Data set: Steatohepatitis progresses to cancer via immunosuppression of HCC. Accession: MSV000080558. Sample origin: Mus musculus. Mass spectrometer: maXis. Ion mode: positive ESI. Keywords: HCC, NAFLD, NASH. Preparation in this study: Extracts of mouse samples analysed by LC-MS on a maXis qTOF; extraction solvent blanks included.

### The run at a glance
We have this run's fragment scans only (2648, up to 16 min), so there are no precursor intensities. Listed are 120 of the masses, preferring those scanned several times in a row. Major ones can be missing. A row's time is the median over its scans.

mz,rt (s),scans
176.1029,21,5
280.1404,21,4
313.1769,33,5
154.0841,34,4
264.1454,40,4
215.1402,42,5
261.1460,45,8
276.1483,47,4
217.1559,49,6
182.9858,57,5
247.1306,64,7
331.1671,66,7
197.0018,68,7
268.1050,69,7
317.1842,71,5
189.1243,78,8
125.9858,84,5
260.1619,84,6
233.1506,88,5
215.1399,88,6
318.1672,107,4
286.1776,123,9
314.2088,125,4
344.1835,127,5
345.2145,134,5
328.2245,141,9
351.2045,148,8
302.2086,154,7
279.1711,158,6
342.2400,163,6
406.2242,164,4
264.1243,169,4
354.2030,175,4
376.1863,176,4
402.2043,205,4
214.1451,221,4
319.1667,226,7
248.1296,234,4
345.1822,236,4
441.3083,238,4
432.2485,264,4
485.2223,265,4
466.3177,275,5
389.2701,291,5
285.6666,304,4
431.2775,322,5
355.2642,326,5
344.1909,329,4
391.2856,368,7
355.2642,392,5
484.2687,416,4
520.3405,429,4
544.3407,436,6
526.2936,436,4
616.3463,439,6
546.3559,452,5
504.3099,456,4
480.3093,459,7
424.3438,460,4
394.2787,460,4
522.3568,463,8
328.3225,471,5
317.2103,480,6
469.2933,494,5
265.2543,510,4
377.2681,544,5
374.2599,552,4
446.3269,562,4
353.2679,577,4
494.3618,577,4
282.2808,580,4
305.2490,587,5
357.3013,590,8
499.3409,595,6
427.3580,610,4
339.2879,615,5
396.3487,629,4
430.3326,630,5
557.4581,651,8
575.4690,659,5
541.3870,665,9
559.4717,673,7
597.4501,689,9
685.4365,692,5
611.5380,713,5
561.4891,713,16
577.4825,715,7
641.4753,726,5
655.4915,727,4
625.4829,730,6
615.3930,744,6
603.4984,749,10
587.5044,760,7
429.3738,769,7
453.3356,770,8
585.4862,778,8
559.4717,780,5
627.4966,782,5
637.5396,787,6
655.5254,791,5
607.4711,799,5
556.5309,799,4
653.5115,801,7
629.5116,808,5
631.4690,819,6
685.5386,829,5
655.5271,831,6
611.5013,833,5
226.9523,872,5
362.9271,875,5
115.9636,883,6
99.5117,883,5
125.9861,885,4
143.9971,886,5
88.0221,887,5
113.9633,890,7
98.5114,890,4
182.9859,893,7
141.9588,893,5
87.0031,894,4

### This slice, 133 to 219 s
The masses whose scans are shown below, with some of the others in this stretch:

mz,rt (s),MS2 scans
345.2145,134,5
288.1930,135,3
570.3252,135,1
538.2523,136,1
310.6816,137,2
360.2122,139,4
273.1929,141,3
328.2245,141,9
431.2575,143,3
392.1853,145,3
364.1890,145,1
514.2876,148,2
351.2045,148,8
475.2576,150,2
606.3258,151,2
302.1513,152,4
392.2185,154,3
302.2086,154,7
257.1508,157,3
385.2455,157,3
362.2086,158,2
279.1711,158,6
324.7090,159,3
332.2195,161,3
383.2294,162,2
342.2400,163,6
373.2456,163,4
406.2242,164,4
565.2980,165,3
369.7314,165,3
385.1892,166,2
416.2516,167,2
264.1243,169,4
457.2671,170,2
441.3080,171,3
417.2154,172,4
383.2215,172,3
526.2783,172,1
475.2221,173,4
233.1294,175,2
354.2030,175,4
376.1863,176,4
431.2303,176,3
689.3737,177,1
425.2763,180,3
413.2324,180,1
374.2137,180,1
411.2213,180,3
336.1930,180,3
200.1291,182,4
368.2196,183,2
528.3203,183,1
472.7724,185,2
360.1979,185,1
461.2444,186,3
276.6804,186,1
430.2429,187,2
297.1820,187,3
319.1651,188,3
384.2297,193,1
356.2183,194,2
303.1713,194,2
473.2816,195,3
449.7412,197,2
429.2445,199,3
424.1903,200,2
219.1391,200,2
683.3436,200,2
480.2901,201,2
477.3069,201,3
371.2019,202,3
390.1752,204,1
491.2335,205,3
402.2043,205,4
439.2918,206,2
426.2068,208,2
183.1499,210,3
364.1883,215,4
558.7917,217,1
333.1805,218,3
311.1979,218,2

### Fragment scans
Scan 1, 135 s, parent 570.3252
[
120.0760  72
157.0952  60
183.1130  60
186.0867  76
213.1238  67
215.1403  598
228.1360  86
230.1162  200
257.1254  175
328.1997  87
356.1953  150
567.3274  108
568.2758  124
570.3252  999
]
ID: Best ion formula, uncertain: C25H44N7O8+. A better scan would help confirm this. Confidence 0.70.
Peak assignments: m/z 120.0760 C3H10N3O2+; m/z 183.1130 C9H15N2O2+; m/z 186.0867 C7H12N3O3+; m/z 213.1238 C10H17N2O3+; m/z 215.1403 C10H19N2O3+; m/z 230.1162 C10H12N7+; m/z 257.1254 C10H17N4O4+; m/z 570.3252 precursor

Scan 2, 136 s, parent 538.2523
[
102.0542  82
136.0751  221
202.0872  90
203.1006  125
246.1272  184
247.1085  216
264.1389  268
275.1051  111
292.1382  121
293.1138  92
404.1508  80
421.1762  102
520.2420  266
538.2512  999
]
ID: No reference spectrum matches. Formula: undetermined. Neutral losses: H2O to 520.2420. Fragments with one fitting formula: 102.0542 C4H8NO2+.

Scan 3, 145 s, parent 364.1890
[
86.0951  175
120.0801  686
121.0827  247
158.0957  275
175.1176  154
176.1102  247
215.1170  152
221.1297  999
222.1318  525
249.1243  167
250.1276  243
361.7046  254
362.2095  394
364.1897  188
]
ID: Best ion formula, uncertain: C15H30N3O5S+. The call may need more than this one scan. Confidence 0.56.
Peak assignments: m/z 120.0801 C8H10N+; m/z 158.0957 C11H12N+; m/z 176.1102 C8H18NOS+ loss of C7H12N2O4; m/z 215.1170 C13H15N2O+; m/z 221.1297 C12H17N2O2+; m/z 222.1318 C13H20NS+; m/z 249.1243 C13H17N2O3+; m/z 250.1276 C14H20NOS+; m/z 364.1897 precursor

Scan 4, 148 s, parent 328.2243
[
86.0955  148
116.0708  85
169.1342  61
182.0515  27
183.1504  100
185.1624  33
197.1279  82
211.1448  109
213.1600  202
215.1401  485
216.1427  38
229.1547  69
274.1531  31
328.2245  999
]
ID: [M+H]+ of C16H29N3O4; a weak lead is Ile-Pro-Val, CCC(C)C(N)C(=O)N1CCCC1C(=O)NC(C(=O)O)C(C)C or something close to it. Confidence 0.51.
Peak assignments: m/z 86.0955 C5H12N+; m/z 116.0708 C5H10NO2+; m/z 169.1342 C9H17N2O+ loss of C7H13NO3; m/z 183.1504 C10H19N2O+ loss of C6H11NO3; m/z 197.1279 C10H17N2O2+ loss of C6H13NO2; m/z 211.1448 C11H19N2O2+ loss of C5H11NO2; m/z 213.1600 C11H21N2O2+ loss of C5H9NO2; m/z 215.1401 C10H19N2O3+ loss of C6H11NO; m/z 229.1547 C11H21N2O3+ loss of C5H9NO; m/z 328.2245 precursor
Chance of each structure for C16H29N3O4 [M+H]+: Ile-Pro-Val, CCC(C)C(N)C(=O)N1CCCC1C(=O)NC(C(=O)O)C(C)C, p=0.14; Leu-Pro-Val, CC(C)CC(N)C(=O)N1CCCC1C(=O)NC(C(=O)O)C(C)C, p=0.06; Leu-Val-Pro, CC(C)CC(N)C(=O)NC(C(=O)N1CCCC1C(=O)O)C(C)C, p=0.03; something else, p=0.77

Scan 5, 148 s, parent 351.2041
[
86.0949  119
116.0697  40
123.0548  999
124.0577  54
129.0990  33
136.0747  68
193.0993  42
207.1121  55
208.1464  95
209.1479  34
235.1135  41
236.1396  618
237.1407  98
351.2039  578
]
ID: Best ion formula, uncertain: C17H27N4O4+. Confidence 0.54.
Peak assignments: m/z 123.0548 C6H7N2O+; m/z 207.1121 C11H15N2O2+ loss of C6H12N2O2; m/z 236.1396 C12H18N3O2+ loss of C5H9NO2; m/z 351.2039 precursor

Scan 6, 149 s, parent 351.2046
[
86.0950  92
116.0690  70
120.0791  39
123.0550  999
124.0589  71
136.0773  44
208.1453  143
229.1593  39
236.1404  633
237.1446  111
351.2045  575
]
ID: Ion C17H27N4O4+, likely [M+H]+ of C17H26N4O4; structure open. Confidence 0.77. Likely class: Carboxylic acids and derivatives.
Peak assignments: m/z 123.0550 C6H7N2O+; m/z 208.1453 C11H18N3O+ loss of C6H9NO3; m/z 236.1404 C12H18N3O2+ loss of C5H9NO2; m/z 351.2045 precursor

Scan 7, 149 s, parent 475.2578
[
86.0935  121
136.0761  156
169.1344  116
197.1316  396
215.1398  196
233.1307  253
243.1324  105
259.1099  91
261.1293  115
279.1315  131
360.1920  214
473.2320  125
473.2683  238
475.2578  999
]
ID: Ion C24H35N4O6+, likely [M+H]+ of C24H34N4O6; structure open. A better scan would help confirm this. Confidence 0.84.
Peak assignments: m/z 136.0761 C8H10NO+; m/z 169.1344 C9H17N2O+; m/z 197.1316 C15H17+; m/z 215.1398 C10H19N2O3+; m/z 259.1099 C17H13N3+•; m/z 261.1293 C19H17O+; m/z 279.1315 C9H19N4O6+ loss of C15H16; m/z 360.1920 C19H26N3O4+ loss of C5H9NO2; m/z 475.2578 precursor
Chance of each structure for C24H34N4O6 [M+H]+: CC(C)C(N)C(=O)N1CCCC1C(=O)NC(Cc1ccc(O)cc1)C(=O)N1CCCC1C(=O)O (in silico), p=0.07; CC(C)C(NC(=O)C1CCCN1C(=O)C(N)Cc1ccc(O)cc1)C(=O)N1CCCC1C(=O)O (in silico), p=0.03; something else, p=0.90

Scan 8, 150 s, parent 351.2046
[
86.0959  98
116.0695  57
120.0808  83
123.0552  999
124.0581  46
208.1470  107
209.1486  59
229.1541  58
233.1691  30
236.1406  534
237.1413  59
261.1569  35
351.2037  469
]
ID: Ion C17H27N4O4+, likely [M+H]+ of C17H26N4O4; structure open. Confidence 0.76. Likely class: Carboxylic acids and derivatives.
Peak assignments: m/z 86.0959 C5H12N+; m/z 120.0808 C8H10N+; m/z 123.0552 C6H7N2O+; m/z 208.1470 C13H20O2+•; m/z 209.1486 C8H21N2O4+ loss of C9H6N2; m/z 229.1541 C11H21N2O3+ loss of C6H6N2O; m/z 236.1406 C12H18N3O2+ loss of C5H9NO2; m/z 351.2037 precursor

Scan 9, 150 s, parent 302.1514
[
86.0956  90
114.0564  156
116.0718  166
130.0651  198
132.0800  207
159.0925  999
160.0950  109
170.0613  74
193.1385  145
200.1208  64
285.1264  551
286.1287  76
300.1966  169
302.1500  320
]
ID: [M+H]+ of C16H19N3O3; probably trp-pro, NC(Cc1c[nH]c2ccccc12)C(=O)N1CCCC1C(=O)O or a near isomer. Confidence 0.80. Likely class: Carboxylic acids and derivatives.
Peak assignments: m/z 86.0956 C5H12N+; m/z 116.0718 C5H10NO2+ loss of C11H10N2O; m/z 130.0651 C9H8N+ loss of C7H12N2O3; m/z 132.0800 C9H10N+ loss of C7H10N2O3; m/z 159.0925 C10H11N2+ loss of C6H9NO3; m/z 170.0613 C11H8NO+ loss of C5H12N2O2; m/z 302.1500 precursor

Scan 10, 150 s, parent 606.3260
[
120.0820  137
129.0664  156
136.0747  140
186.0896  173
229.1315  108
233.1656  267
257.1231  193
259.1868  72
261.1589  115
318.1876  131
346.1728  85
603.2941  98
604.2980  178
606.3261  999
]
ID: Best ion formula, uncertain: C28H44N7O8+. Confidence 0.59.
Peak assignments: m/z 120.0820 C8H10N+; m/z 129.0664 C5H9N2O2+; m/z 136.0747 C6H8N4+•; m/z 233.1656 C14H21N2O+; m/z 259.1868 C10H23N6O2+; m/z 346.1728 C13H24N5O6+; m/z 606.3261 precursor

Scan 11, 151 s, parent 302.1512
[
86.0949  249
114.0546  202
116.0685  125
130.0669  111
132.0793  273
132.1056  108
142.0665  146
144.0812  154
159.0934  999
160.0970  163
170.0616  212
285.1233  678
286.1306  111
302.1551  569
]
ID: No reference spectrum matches. Formula: undetermined. Neutral losses: NH3 to 285.1233. Fragments with one fitting formula: 144.0812 C10H10N+, 114.0546 C5H8NO2+.

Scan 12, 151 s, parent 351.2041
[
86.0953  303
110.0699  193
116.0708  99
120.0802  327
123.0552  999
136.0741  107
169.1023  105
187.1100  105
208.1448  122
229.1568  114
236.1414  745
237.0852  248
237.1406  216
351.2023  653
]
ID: Best ion formula, uncertain: C17H27N4O4+. Confidence 0.54.
Peak assignments: m/z 116.0708 C5H10NO2+; m/z 120.0802 C8H10N+; m/z 123.0552 C6H7N2O+; m/z 169.1023 C13H13+ loss of C4H14N4O4; m/z 187.1100 C11H13N3+•; m/z 208.1448 C11H18N3O+ loss of C6H9NO3; m/z 229.1568 C14H19N3+•; m/z 236.1414 C14H20O3+•; m/z 351.2023 precursor

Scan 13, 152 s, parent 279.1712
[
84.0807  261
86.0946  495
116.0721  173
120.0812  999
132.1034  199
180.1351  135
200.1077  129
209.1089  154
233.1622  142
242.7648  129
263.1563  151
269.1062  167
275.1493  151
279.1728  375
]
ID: Ion C15H23N2O3+, likely [M+H]+ of C15H22N2O3; structure open.

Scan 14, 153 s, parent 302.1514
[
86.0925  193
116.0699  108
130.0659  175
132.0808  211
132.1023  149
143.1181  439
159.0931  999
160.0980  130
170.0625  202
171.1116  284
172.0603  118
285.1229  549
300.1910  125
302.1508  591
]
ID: Composition C16H20N3O3+; not identified further.

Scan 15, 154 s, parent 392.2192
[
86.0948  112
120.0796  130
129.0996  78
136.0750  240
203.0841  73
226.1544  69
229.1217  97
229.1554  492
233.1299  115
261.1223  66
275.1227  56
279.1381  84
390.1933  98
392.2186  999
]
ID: Best ion formula, uncertain: C20H30N3O5+. Confidence 0.58.
Peak assignments: m/z 136.0750 C8H10NO+; m/z 226.1544 C11H20N3O2+ loss of C9H10O3; m/z 229.1217 C15H17O2+ loss of C5H13N3O3; m/z 229.1554 C11H21N2O3+ loss of C9H9NO2; m/z 233.1299 C13H17N2O2+ loss of C7H13NO3; m/z 261.1223 C14H17N2O3+ loss of C6H13NO2; m/z 279.1381 C19H19O2+; m/z 392.2186 precursor
Chance of each structure for C20H29N3O5 [M+H]+: Tyr-Pro-Ile, CCC(C)C(NC(=O)C1CCCN1C(=O)C(N)Cc1ccc(O)cc1)C(=O)O, p=0.21; Tyr-Pro-Leu, CC(C)CC(NC(=O)C1CCCN1C(=O)C(N)Cc1ccc(O)cc1)C(=O)O, p=0.09; Tyr-Ile-Pro, CCC(C)C(NC(=O)C(N)Cc1ccc(O)cc1)C(=O)N1CCCC1C(=O)O, p=0.04; Leu-Tyr-Pro, CC(C)CC(N)C(=O)NC(Cc1ccc(O)cc1)C(=O)N1CCCC1C(=O)O, p=0.04; something else, p=0.62

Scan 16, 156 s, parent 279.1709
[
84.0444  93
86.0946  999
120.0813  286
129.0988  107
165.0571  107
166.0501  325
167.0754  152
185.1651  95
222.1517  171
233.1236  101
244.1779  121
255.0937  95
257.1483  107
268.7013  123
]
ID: Composition C15H23N2O3+; not identified further.

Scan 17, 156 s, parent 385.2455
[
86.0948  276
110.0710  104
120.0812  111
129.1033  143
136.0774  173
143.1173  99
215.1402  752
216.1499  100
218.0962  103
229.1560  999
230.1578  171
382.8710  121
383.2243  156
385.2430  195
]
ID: Ion C18H33N4O5+, likely [M+H]+ of C18H32N4O5; structure open. Confidence 0.88.
Peak assignments: m/z 110.0710 C5H8N3+; m/z 120.0812 C8H10N+; m/z 129.1033 C6H13N2O+; m/z 143.1173 C7H15N2O+; m/z 215.1402 C10H19N2O3+ loss of C8H14N2O2; m/z 216.1499 C15H20O+•; m/z 229.1560 C11H21N2O3+ loss of C7H12N2O2; m/z 385.2430 precursor

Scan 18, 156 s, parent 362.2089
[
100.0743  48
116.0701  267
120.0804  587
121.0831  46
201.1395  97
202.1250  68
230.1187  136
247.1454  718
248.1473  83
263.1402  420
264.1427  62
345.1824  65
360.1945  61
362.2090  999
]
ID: [M+H]+ of C19H27N3O4; a weak lead is Val-Phe-Pro, CC(C)C(N)C(=O)NC(Cc1ccccc1)C(=O)N1CCCC1C(=O)O or something close to it. Confidence 0.52. Likely class: Carboxylic acids and derivatives.
Peak assignments: m/z 116.0701 C5H10NO2+; m/z 120.0804 C8H10N+; m/z 201.1395 C13H17N2+ loss of C6H11NO4; m/z 230.1187 C14H16NO2+ loss of C5H12N2O2; m/z 247.1454 C14H19N2O2+ loss of C5H9NO2; m/z 263.1402 C14H19N2O3+ loss of C5H9NO; m/z 345.1824 C19H25N2O4+ loss of NH3; m/z 362.2090 precursor

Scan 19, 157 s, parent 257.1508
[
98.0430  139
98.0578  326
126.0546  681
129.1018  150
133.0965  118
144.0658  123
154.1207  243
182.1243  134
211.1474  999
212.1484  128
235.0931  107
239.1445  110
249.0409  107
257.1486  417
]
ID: Ion C12H21N2O4+, likely [M+H]+ of C12H20N2O4; structure open.

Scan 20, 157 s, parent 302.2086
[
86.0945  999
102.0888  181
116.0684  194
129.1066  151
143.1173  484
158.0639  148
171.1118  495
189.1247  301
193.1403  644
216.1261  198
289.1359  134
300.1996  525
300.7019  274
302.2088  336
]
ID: Composition C14H28N3O4+; not identified further. A better scan would help confirm this.

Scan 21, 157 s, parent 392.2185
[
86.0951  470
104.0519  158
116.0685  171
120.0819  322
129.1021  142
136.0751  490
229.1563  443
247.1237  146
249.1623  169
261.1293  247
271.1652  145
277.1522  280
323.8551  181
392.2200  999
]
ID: Ion C20H30N3O5+, likely [M+H]+ of C20H29N3O5; structure open. A better scan would help confirm this. Confidence 0.71.
Peak assignments: m/z 120.0819 C8H10N+; m/z 129.1021 C6H13N2O+; m/z 136.0751 C8H10NO+; m/z 229.1563 C11H21N2O3+ loss of C9H9NO2; m/z 247.1237 C17H15N2+; m/z 261.1293 C19H17O+; m/z 271.1652 C13H23N2O4+ loss of C7H7NO; m/z 392.2200 precursor
Chance of each structure for C20H29N3O5 [M+H]+: Tyr-Pro-Ile, CCC(C)C(NC(=O)C1CCCN1C(=O)C(N)Cc1ccc(O)cc1)C(=O)O, p=0.06; Tyr-Pro-Leu, CC(C)CC(NC(=O)C1CCCN1C(=O)C(N)Cc1ccc(O)cc1)C(=O)O, p=0.05; something else, p=0.89

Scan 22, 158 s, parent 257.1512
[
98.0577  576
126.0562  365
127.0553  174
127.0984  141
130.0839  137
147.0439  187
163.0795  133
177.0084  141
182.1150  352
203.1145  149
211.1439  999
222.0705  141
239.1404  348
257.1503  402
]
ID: Ion C12H21N2O4+, likely [M+H]+ of C12H20N2O4; structure open. Confidence 0.74. Likely class: Carboxylic acids and derivatives.
Peak assignments: m/z 127.0553 C10H7+; m/z 147.0439 C9H7O2+; m/z 211.1439 C11H19N2O2+ loss of CH2O2; m/z 239.1404 C12H19N2O3+ loss of H2O; m/z 257.1503 precursor

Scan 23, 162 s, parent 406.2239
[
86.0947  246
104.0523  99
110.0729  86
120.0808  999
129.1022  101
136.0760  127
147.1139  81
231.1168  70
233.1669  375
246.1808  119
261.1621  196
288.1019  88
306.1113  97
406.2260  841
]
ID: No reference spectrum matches. Formula: undetermined. Fragments with one fitting formula: 120.0808 C8H10N+.

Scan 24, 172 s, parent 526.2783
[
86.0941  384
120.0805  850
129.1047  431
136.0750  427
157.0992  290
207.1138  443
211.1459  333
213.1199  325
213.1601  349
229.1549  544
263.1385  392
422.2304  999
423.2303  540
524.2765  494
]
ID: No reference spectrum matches. Formula: undetermined. Fragments with one fitting formula: 120.0805 C8H10N+.

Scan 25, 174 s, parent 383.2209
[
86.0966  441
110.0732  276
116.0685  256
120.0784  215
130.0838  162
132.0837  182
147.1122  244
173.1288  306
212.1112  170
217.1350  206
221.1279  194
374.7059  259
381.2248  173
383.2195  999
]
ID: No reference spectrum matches. Formula: undetermined. Fragments with one fitting formula: 147.1122 C6H15N2O2+, 86.0966 C5H12N+.

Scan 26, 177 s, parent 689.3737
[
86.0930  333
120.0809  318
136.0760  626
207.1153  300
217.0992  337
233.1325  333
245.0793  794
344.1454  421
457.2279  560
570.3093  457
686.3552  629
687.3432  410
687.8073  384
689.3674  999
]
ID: Ion C30H53N6O12+, likely [M+H]+ of C30H52N6O12; structure open. A better scan would help confirm this. Confidence 0.88.
Peak assignments: m/z 120.0809 C8H10N+; m/z 136.0760 C8H10NO+; m/z 233.1325 C18H17+; m/z 245.0793 C10H9N6O2+; m/z 689.3674 precursor

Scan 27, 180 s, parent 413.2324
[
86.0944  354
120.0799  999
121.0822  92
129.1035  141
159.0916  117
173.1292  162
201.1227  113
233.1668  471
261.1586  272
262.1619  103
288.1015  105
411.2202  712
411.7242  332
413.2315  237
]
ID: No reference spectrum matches. Formula: undetermined. Neutral losses: C6H12O6 to 233.1668. Fragments with one fitting formula: 159.0916 C10H11N2+.

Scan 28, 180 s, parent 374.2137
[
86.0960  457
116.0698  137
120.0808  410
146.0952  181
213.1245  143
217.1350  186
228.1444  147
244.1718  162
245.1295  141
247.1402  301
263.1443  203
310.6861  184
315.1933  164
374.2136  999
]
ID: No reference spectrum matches. Formula: undetermined. Fragments with one fitting formula: 120.0808 C8H10N+, 116.0698 C5H10NO2+, 86.0960 C5H12N+.

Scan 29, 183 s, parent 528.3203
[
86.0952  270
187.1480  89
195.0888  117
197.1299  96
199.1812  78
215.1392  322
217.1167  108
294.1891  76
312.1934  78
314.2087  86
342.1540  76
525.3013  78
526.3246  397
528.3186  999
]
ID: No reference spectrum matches. Formula: undetermined.

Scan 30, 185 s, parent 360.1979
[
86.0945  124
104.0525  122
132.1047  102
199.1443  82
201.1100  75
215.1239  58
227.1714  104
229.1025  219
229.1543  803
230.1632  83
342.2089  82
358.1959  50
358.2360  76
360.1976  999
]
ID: Best ion formula, uncertain: C16H30N3O4S+. Confidence 0.84.
Peak assignments: m/z 104.0525 C4H10NS+; m/z 199.1443 C10H19N2O2+ loss of C6H11NO2S; m/z 229.1543 C11H21N2O3+ loss of C5H9NOS; m/z 360.1976 precursor
Chance of each structure for C16H29N3O4S [M+H]+: Met-Pro-Ile, CCC(C)C(NC(=O)C1CCCN1C(=O)C(N)CCSC)C(=O)O, p=0.06; Met-Pro-Leu, CSCCC(N)C(=O)N1CCCC1C(=O)NC(CC(C)C)C(=O)O, p=0.04; something else, p=0.90

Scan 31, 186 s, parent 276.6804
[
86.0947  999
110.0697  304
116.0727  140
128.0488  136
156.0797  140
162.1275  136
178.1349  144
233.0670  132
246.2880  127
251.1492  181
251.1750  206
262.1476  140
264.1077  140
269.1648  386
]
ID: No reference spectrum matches. Formula: undetermined.

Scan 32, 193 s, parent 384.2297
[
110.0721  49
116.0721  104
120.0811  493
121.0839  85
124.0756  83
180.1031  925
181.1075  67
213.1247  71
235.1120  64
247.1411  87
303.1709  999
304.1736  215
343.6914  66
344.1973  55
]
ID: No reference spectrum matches. Formula candidates: C22H30N3O3+ 0.44. Fragments with one fitting formula: 120.0811 C8H10N+.

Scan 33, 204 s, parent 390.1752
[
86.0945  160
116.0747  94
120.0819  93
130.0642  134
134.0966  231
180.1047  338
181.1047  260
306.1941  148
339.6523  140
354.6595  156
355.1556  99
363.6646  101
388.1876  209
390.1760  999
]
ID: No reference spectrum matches. Formula: undetermined. Fragments with one fitting formula: 134.0966 C9H12N+, 120.0819 C8H10N+.

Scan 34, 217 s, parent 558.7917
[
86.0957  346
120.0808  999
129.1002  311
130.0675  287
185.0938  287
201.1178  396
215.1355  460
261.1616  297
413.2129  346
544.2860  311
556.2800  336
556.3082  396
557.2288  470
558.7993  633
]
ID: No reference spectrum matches. Formula: undetermined. Fragments with one fitting formula: 120.0808 C8H10N+, 86.0957 C5H12N+.

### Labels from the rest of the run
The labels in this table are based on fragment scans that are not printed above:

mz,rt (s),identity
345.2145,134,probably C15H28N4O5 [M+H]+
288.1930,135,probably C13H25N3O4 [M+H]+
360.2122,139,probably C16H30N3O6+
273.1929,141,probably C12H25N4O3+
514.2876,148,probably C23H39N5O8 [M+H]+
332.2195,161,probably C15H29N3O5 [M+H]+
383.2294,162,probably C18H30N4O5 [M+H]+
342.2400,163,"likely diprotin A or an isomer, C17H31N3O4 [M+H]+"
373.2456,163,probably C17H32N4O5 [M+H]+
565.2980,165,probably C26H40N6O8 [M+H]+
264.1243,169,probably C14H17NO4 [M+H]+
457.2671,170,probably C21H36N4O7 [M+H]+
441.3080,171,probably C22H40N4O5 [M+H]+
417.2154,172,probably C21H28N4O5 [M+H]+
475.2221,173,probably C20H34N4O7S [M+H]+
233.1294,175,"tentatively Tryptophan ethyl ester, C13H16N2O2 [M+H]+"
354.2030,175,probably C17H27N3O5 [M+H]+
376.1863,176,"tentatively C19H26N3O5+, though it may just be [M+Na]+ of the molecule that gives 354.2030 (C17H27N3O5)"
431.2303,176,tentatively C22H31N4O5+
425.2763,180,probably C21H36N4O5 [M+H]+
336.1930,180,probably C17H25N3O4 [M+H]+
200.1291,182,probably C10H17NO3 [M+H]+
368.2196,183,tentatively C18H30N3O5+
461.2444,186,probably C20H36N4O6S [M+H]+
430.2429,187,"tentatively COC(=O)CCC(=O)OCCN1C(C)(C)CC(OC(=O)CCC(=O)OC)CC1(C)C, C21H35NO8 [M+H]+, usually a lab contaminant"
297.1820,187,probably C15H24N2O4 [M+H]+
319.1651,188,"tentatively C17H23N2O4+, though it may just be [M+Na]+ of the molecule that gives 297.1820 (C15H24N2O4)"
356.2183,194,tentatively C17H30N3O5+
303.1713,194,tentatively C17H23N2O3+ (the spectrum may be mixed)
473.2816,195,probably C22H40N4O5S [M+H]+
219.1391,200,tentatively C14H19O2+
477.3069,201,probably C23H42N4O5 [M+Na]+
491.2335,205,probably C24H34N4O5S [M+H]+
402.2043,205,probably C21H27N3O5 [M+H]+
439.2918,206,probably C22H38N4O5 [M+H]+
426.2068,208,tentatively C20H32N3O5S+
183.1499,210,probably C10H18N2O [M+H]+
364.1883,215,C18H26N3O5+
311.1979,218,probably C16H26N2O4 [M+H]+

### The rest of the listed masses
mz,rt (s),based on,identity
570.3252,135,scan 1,tentatively C25H44N7O8+
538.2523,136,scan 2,no label
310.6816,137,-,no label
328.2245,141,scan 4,"tentatively Ile-Pro-Val or an isomer, C16H29N3O4 [M+H]+"
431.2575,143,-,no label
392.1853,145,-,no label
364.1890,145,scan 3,tentatively C15H30N3O5S+
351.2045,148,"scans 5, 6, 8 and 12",probably C17H26N4O4 [M+H]+
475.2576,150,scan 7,probably C24H34N4O6 [M+H]+
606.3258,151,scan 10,tentatively C28H44N7O8+
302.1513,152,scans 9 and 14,"likely trp-pro or an isomer, C16H19N3O3 [M+H]+"
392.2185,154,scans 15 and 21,probably C20H29N3O5 [M+H]+
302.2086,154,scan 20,probably C14H28N3O4+
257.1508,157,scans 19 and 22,probably C12H20N2O4 [M+H]+
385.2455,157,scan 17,probably C18H32N4O5 [M+H]+
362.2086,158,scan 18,"tentatively Val-Phe-Pro or an isomer, C19H27N3O4 [M+H]+"
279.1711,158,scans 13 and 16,probably C15H22N2O3 [M+H]+
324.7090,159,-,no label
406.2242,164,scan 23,no label
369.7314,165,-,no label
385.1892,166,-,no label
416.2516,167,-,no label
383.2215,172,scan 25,no label
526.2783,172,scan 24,no label
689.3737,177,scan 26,probably C30H52N6O12 [M+H]+
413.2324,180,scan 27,no label
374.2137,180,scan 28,no label
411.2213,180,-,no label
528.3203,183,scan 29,no label
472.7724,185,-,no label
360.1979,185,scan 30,tentatively C16H30N3O4S+
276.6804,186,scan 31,no label
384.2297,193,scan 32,no label
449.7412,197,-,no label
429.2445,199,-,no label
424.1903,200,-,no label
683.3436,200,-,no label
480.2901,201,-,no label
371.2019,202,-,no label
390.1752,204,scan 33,no label
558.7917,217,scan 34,no label
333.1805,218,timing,probably [M+Na]+ of the molecule that gives 311.1979 (C16H26N2O4)

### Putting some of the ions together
- At 218 s, 2 masses probably come from one molecule, C16H26N2O4: 311.1979 [M+H]+ and 333.1805 [M+Na]+.